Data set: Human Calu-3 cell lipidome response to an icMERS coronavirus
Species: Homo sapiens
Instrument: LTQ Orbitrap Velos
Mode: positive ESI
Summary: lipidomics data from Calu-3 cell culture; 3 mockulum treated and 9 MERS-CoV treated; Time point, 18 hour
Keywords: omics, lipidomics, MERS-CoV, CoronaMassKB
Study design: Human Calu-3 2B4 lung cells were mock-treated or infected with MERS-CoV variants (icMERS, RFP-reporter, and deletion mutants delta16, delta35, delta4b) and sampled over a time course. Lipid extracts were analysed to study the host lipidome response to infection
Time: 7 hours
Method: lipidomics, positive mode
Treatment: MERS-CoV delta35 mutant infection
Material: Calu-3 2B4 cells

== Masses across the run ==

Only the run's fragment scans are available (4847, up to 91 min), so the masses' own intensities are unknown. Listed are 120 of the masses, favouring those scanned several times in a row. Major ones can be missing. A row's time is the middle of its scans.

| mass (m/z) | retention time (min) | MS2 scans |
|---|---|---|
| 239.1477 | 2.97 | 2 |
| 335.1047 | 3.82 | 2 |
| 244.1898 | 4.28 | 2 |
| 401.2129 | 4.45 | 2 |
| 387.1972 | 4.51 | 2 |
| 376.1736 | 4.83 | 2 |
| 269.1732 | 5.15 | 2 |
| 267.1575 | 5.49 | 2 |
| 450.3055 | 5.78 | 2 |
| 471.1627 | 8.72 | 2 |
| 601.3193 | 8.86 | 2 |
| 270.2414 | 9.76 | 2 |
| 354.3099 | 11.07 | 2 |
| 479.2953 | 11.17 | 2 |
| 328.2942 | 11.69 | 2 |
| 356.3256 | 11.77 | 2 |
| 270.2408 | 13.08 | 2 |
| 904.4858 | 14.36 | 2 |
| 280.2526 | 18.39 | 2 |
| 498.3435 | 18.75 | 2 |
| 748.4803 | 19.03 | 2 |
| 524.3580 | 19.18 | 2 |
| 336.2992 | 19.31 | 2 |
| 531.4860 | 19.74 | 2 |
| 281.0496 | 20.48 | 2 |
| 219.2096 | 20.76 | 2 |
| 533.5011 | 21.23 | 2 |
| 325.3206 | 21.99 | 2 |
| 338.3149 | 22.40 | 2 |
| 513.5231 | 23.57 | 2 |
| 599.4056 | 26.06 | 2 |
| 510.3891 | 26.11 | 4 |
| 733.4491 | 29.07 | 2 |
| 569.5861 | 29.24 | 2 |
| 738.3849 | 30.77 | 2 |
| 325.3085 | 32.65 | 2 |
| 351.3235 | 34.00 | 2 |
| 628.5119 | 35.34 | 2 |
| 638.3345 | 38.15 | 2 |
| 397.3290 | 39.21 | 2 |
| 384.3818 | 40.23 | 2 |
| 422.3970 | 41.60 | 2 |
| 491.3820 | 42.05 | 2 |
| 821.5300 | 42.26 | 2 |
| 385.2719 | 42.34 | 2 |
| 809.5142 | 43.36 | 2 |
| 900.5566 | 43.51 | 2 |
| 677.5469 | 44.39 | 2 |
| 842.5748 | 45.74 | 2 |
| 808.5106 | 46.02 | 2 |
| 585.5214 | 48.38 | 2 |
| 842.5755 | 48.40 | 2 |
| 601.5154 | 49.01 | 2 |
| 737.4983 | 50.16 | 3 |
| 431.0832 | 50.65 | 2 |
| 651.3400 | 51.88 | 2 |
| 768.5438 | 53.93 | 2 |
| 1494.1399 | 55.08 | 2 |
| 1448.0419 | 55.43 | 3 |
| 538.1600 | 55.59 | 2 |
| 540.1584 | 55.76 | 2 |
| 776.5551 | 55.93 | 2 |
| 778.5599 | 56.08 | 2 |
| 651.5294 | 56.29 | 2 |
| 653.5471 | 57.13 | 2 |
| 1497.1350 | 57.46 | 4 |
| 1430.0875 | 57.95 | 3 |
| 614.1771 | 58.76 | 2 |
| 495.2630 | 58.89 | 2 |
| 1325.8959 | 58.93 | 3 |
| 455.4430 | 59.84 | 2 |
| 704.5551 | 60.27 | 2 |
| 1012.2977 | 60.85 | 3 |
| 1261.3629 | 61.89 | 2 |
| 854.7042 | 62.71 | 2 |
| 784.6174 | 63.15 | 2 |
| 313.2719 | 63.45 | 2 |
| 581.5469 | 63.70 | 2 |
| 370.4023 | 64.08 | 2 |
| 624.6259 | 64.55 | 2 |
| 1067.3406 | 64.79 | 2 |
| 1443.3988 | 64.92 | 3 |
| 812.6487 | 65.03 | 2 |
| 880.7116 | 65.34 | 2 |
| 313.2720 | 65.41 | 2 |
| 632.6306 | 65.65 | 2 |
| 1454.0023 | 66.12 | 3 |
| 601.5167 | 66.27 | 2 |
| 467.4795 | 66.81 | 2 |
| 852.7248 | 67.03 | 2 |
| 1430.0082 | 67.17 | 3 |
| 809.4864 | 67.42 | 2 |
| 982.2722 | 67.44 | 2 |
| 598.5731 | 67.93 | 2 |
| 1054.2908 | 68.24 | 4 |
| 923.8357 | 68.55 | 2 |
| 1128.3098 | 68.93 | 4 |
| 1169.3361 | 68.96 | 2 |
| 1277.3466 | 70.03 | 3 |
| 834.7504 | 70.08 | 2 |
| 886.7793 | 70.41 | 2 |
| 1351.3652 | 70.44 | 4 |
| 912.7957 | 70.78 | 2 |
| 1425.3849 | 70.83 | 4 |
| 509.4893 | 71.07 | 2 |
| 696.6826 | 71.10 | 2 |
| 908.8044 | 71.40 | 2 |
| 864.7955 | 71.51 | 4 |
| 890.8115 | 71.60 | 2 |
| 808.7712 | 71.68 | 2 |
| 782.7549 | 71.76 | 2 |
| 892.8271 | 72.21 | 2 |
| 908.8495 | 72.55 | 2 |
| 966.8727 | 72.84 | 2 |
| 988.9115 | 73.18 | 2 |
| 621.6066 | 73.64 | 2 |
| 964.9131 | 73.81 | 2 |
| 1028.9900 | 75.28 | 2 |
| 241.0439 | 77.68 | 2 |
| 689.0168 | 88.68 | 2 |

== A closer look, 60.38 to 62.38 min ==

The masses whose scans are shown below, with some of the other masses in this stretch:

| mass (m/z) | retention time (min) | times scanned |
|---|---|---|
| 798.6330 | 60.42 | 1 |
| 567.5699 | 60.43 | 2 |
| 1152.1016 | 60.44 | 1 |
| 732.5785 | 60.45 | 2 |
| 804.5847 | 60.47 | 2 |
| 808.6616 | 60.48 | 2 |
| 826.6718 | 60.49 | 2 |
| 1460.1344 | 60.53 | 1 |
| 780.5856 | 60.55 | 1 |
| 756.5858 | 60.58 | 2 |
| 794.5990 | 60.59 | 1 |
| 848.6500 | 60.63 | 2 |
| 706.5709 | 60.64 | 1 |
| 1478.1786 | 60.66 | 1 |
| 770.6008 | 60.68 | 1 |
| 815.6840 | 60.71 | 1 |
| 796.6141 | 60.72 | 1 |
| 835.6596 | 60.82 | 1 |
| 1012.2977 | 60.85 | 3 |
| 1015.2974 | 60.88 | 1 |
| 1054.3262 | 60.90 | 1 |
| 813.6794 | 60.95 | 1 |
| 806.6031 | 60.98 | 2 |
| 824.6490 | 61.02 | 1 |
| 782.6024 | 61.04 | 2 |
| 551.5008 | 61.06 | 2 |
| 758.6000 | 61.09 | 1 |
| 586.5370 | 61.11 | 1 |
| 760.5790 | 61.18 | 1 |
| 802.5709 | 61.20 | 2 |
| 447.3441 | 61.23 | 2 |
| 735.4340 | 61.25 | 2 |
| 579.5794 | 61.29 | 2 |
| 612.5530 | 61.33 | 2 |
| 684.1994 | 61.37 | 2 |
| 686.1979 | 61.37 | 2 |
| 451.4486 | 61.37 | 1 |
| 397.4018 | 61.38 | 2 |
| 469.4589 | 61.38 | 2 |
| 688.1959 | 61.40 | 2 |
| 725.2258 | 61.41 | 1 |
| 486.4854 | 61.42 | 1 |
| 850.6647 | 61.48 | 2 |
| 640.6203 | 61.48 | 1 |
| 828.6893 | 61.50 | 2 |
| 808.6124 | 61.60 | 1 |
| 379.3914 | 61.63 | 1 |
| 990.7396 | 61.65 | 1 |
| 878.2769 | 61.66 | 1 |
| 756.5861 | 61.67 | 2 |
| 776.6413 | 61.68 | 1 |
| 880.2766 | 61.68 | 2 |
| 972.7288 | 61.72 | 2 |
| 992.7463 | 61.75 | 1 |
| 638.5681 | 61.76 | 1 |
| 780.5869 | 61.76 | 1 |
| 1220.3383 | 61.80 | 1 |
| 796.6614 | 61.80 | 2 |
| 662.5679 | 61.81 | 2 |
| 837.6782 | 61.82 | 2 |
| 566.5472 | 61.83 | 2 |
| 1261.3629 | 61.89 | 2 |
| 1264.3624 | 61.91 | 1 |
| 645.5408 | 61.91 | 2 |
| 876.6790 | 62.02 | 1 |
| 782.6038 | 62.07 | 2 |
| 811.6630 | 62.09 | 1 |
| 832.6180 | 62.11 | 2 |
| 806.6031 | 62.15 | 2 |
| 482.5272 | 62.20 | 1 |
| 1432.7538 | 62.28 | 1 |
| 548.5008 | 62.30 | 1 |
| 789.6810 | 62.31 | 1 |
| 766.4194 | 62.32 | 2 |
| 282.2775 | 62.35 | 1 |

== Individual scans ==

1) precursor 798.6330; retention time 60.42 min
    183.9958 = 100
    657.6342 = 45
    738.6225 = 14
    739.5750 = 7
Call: Tentative composition C46H89NO7P+. A better scan would help confirm this.

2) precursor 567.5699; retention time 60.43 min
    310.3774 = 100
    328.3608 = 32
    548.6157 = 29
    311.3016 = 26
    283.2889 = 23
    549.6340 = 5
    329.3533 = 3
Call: Tentative composition C36H73N2O2+. The selected precursor is its M+2 isotope peak.

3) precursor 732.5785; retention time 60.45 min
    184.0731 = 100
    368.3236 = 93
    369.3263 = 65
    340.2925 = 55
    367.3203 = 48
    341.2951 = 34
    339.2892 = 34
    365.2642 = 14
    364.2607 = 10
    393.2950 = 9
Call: Not annotated.

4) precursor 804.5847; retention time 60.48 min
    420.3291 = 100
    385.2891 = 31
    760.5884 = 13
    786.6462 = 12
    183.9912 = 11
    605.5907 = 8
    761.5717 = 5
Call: The ion is C47H83NO7P+. A better scan would help confirm this.

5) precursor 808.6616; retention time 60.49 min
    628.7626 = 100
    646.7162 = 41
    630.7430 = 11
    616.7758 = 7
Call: The ion is C48H90NO8+. A better scan would help confirm this. Some main peaks are unassigned, so the spectrum may be mixed.

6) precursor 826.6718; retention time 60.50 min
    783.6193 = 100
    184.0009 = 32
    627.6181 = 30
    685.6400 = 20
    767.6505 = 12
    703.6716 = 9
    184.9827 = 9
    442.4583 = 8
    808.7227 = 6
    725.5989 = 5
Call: Tentatively the lipid HexCer 42:1;O4 (C48H93NO10, [M+H-H2O]+). A better scan would help confirm this. (p = 0.66).
Fragment ions: 184.0009: C7H4O6+• | 783.6193: C45H85NO9+•

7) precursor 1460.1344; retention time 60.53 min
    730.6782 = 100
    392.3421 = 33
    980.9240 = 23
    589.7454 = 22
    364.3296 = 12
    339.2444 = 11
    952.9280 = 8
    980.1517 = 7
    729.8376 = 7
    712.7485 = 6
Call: Tentative composition C82H161N2O14P2+. Another ion of the same compound would help confirm this. Some main peaks are unassigned, so the spectrum may be mixed.

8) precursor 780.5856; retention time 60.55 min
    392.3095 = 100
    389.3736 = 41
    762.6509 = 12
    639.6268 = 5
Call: Tentative composition C45H83NO7P+.

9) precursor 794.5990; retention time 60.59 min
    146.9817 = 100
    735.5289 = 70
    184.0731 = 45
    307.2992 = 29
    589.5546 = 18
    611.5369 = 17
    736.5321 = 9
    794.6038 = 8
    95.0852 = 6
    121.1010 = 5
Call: Tentatively the lipid PC O-36:2 (C44H86NO7P, [M+Na]+). (p = 0.66).
Fragment ions: 95.0852: C7H11+ | 121.1010: C9H13+ | 146.9817: C2H5NaO4P+ | 307.2992: C21H39O+ | 735.5289: C41H77NaO7P+ | 794.6038: precursor

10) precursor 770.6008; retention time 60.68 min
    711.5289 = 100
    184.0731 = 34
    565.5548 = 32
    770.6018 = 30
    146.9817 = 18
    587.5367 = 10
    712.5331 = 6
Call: Tentative composition C42H86NNaO7P+. (p = 0.81). Class: Glycerophospholipids.
Fragment ions: 146.9817: C2H5NaO4P+ | 565.5548: C37H73O3+ | 711.5289: C39H77NaO7P+ | 770.6018: precursor

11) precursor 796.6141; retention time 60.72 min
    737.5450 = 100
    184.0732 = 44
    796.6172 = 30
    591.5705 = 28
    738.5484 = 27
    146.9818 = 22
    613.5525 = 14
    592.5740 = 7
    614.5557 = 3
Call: Tentative composition C44H88NNaO7P+. (p = 0.80).
Fragment ions: 146.9818: C2H5NaO4P+ | 591.5705: C39H75O3+ | 737.5450: C41H79NaO7P+ | 796.6172: precursor

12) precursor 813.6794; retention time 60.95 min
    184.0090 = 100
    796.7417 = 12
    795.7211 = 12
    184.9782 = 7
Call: The ion is C47H94N2O6P+. Another ion of the same compound would help confirm this.

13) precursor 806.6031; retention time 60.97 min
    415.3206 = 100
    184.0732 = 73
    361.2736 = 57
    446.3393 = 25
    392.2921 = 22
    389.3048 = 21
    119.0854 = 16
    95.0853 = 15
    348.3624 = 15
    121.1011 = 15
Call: Tentative composition C47H85NO7P+. (p = 0.69).
Fragment ions: 95.0853: C7H11+ | 119.0854: C9H11+ | 121.1011: C9H13+ | 184.0732: C5H15NO4P+ | 348.3624: C24H46N+ | 361.2736: C23H37O3+ | 389.3048: C25H41O3+ | 392.2921: C20H43NO4P+ | 415.3206: C27H43O3+ | 446.3393: C24H49NO4P+

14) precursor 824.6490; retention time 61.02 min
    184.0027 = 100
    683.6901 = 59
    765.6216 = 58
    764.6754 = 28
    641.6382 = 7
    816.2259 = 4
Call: Tentative composition C48H91NO7P+. A better scan would help confirm this.

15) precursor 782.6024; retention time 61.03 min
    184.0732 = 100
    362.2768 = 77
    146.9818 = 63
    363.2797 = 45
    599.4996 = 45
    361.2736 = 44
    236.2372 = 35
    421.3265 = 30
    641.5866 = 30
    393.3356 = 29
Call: Tentative composition C45H85NO7P+. A better scan would help confirm this. (p = 0.72).
Fragment ions: 184.0732: C5H15NO4P+ | 236.2372: C16H30N+ | 361.2736: C23H37O3+ | 393.3356: C25H45O3+ | 641.5866: C43H77O3+

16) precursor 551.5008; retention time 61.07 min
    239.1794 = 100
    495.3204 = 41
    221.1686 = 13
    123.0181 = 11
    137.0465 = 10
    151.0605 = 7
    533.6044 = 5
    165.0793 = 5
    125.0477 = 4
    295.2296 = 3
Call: Tentative composition C35H67O4+. A better scan would help confirm this. (p = 0.80).
Fragment ions: 239.1794: C18H23+

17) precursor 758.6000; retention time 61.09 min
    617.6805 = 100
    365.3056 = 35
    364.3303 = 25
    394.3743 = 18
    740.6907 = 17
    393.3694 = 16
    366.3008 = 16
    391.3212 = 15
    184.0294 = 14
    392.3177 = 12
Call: Tentative composition C43H85NO7P+. A better scan would help confirm this.

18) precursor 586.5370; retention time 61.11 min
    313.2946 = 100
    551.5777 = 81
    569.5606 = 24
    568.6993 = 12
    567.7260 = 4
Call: The ion is C35H72NO5+. A better scan would help confirm this.

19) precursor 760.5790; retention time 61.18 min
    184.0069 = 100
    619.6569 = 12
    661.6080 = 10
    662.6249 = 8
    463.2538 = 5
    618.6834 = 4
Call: Tentative composition C42H83NO8P+. A better scan would help confirm this. (p = 0.64)

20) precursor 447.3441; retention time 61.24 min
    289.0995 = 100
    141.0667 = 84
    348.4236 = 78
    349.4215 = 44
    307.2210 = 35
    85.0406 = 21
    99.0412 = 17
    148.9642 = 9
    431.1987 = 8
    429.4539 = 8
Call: Tentative composition C28H47O4+. A better scan would help confirm this. Some main peaks are unassigned, so the spectrum may be mixed.

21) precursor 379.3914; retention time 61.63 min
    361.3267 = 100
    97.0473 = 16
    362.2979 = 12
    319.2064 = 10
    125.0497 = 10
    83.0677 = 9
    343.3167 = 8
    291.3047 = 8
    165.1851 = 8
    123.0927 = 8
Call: The ion is C26H51O+. A better scan would help confirm this. Some main peaks are unassigned, so the spectrum may be mixed.

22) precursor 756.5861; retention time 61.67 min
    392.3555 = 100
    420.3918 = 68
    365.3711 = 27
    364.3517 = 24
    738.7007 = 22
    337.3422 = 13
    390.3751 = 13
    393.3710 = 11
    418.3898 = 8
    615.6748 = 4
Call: The ion is C43H83NO7P+. A better scan would help confirm this.

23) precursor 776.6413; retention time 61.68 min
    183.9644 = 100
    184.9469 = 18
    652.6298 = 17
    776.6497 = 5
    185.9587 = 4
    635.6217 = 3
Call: Tentatively the lipid PC O-36:1 (C44H88NO7P, [M+H]+). The selected precursor is its M+2 isotope peak. (p = 0.51)

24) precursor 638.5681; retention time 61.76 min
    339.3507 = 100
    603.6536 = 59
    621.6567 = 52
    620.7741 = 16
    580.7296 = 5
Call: Tentative composition C39H76NO5+. A better scan would help confirm this. Some main peaks are unassigned, so the spectrum may be mixed.

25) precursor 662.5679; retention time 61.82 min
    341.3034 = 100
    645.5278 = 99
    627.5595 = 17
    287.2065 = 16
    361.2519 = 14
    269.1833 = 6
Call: Ion C41H76NO5+, likely [M+NH4]+ of C41H72O5; structure open. (p = 0.80). Class: Glycerolipids.
Fragment ions: 341.3034: C21H41O3+ | 361.2519: C26H33O+ | 627.5595: C41H73NO3+•

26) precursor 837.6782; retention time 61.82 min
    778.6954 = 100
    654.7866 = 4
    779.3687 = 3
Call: The ion is C47H95N2NaO6P+. A better scan would help confirm this.

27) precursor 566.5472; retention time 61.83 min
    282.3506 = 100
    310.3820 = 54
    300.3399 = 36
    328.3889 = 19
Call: The ion is C36H72NO3+. A better scan would help confirm this. Some main peaks are unassigned, so the spectrum may be mixed.

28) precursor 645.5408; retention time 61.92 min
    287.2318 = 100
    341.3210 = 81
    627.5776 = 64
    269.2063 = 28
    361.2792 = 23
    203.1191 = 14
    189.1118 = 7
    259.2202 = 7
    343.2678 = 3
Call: Tentative composition C41H73O5+. A better scan would help confirm this. Some main peaks are unassigned, so the spectrum may be mixed.

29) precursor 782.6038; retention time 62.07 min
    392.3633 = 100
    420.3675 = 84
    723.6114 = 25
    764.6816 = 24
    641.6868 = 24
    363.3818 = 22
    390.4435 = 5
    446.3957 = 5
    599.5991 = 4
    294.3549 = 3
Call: Tentative composition C45H85NO7P+. A better scan would help confirm this.

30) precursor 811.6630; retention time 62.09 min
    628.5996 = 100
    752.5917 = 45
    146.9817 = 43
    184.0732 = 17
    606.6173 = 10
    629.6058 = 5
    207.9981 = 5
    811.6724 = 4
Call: Probably SM 40:0;O2, C45H93N2O6P, as [M+Na]+. (p = 0.75).
Fragment ions: 146.9817: C2H5NaO4P+ | 207.9981: C3H8NNaO6P+ | 606.6173: C40H80NO2+ | 752.5917: C42H84NNaO6P+ | 811.6724: precursor

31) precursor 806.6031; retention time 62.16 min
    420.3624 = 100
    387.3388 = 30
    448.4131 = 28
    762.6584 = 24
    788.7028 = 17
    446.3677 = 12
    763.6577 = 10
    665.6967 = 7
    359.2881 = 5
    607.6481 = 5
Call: Tentative composition C47H85NO7P+. (p = 0.73). Class: Glycerophospholipids. A better scan would help confirm this.
Fragment ions: 420.3624: C30H46N+ | 448.4131: C29H54NO2+

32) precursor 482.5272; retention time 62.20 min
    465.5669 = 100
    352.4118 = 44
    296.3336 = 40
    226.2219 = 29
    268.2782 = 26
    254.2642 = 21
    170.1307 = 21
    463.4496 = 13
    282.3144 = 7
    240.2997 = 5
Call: The ion is C32H68NO+. A better scan would help confirm this. Some main peaks are unassigned, so the spectrum may be mixed.

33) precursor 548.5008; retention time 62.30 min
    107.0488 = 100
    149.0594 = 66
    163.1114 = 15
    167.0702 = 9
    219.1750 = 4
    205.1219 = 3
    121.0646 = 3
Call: [M+NH4]+ of C35H62O3; probably Irganox 1076, CCCCCCCCCCCCCCCCCCOC(=O)CCc1cc(C(C)(C)C)c(O)c(C(C)(C)C)c1 or a near isomer. (p = 0.81).
Fragment ions: 107.0488: C7H7O+ | 149.0594: C9H9O2+ | 163.1114: C11H15O+ | 167.0702: C9H11O3+ | 219.1750: C15H23O+

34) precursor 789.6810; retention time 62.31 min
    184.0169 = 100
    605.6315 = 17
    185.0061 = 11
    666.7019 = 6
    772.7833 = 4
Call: Tentative composition C45H94N2O6P+. Another ion of the same compound would help confirm this.

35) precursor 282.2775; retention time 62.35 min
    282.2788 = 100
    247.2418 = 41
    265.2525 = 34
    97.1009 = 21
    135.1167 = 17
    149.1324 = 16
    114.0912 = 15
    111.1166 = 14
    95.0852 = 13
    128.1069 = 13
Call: Tentatively the lipid FA 18:1 amide (C18H35NO, [M+H]+). (p = 0.62).
Fragment ions: 95.0852: C7H11+ | 97.1009: C7H13+ | 111.1166: C8H15+ | 114.0912: C6H12NO+ | 128.1069: C7H14NO+ | 135.1167: C10H15+ | 149.1324: C11H17+ | 247.2418: C18H31+ | 265.2525: C18H33O+ | 282.2788: precursor

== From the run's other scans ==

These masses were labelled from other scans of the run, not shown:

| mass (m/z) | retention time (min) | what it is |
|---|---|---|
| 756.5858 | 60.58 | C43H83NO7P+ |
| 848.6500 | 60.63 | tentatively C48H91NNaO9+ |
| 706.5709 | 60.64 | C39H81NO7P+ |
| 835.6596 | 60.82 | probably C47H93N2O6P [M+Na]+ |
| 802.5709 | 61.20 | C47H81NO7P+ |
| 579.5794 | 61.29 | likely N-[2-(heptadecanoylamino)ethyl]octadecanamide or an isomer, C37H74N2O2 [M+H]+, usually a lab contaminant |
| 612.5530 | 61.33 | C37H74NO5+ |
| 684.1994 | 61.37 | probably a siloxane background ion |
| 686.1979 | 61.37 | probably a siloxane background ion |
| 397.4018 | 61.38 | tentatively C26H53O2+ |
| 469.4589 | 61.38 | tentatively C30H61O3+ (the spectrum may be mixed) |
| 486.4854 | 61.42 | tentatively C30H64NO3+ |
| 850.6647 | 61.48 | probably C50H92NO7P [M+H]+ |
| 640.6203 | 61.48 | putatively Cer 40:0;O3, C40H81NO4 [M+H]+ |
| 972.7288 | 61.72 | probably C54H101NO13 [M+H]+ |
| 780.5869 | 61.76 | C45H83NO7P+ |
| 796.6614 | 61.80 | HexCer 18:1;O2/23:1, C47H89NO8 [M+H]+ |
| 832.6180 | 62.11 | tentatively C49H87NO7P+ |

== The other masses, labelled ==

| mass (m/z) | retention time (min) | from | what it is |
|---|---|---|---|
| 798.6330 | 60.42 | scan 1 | tentatively C46H89NO7P+ |
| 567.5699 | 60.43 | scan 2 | perhaps an isotope peak of C36H73N2O2+ |
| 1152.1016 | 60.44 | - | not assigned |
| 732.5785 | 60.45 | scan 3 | not assigned |
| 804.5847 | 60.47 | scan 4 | probably C47H83NO7P+ |
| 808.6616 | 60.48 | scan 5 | probably C48H90NO8+ (the spectrum may be mixed) |
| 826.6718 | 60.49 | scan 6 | tentatively HexCer 42:1;O4, C48H93NO10 [M+H-H2O]+ |
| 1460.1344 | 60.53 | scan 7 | tentatively C82H161N2O14P2+ (the spectrum may be mixed) |
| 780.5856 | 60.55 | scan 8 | tentatively C45H83NO7P+ |
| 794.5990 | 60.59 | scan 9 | tentatively PC O-36:2, C44H86NO7P [M+Na]+ |
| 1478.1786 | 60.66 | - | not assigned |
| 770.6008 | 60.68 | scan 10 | tentatively C42H86NNaO7P+ |
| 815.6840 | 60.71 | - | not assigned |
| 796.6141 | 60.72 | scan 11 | tentatively C44H88NNaO7P+ |
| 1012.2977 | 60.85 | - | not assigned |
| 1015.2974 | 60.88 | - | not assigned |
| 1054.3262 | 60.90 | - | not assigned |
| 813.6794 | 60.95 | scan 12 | probably C47H94N2O6P+ |
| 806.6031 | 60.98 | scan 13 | tentatively C47H85NO7P+ |
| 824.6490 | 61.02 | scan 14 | tentatively C48H91NO7P+ |
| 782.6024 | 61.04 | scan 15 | tentatively C45H85NO7P+ |
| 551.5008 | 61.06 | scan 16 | tentatively C35H67O4+ |
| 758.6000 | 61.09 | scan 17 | tentatively C43H85NO7P+ |
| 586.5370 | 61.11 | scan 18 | probably C35H72NO5+ |
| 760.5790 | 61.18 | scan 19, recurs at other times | tentatively C42H83NO8P+ (perhaps background, or a peak's tail) |
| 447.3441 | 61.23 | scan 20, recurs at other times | tentatively C28H47O4+ (the spectrum may be mixed) (perhaps background, or a peak's tail) |
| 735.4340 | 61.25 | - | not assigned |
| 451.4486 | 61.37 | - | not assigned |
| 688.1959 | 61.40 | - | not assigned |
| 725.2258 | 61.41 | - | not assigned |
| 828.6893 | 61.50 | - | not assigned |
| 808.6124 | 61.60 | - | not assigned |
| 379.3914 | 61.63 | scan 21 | probably C26H51O+ (the spectrum may be mixed) |
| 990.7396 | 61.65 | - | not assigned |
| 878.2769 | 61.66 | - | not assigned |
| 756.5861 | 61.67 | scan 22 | probably C43H83NO7P+ |
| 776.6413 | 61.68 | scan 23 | perhaps an isotope peak of C44H89NO7P+ |
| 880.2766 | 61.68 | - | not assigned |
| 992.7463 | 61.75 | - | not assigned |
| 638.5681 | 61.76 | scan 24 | tentatively C39H76NO5+ (the spectrum may be mixed) |
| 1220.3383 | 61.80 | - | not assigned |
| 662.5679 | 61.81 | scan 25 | probably C41H72O5 [M+NH4]+ |
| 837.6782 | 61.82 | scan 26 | probably C47H95N2NaO6P+ |
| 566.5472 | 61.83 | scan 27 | probably C36H72NO3+ (the spectrum may be mixed) |
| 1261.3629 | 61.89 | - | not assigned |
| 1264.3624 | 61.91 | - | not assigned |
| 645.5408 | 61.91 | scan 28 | tentatively C41H73O5+ (the spectrum may be mixed) |
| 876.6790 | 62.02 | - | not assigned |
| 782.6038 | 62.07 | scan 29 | tentatively C45H85NO7P+ |
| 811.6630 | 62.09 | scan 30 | likely SM 40:0;O2, C45H93N2O6P [M+Na]+ |
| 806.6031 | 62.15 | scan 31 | tentatively C47H85NO7P+ |
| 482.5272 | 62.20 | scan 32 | probably C32H68NO+ (the spectrum may be mixed) |
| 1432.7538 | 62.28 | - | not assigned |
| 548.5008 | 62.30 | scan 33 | likely Irganox 1076 or an isomer, C35H62O3 [M+NH4]+, usually a lab contaminant |
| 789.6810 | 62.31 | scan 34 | tentatively C45H94N2O6P+ |
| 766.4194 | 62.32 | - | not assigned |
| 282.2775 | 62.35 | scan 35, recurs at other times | tentatively FA 18:1 amide, C18H35NO [M+H]+, usually a lab contaminant (perhaps background, or a peak's tail) |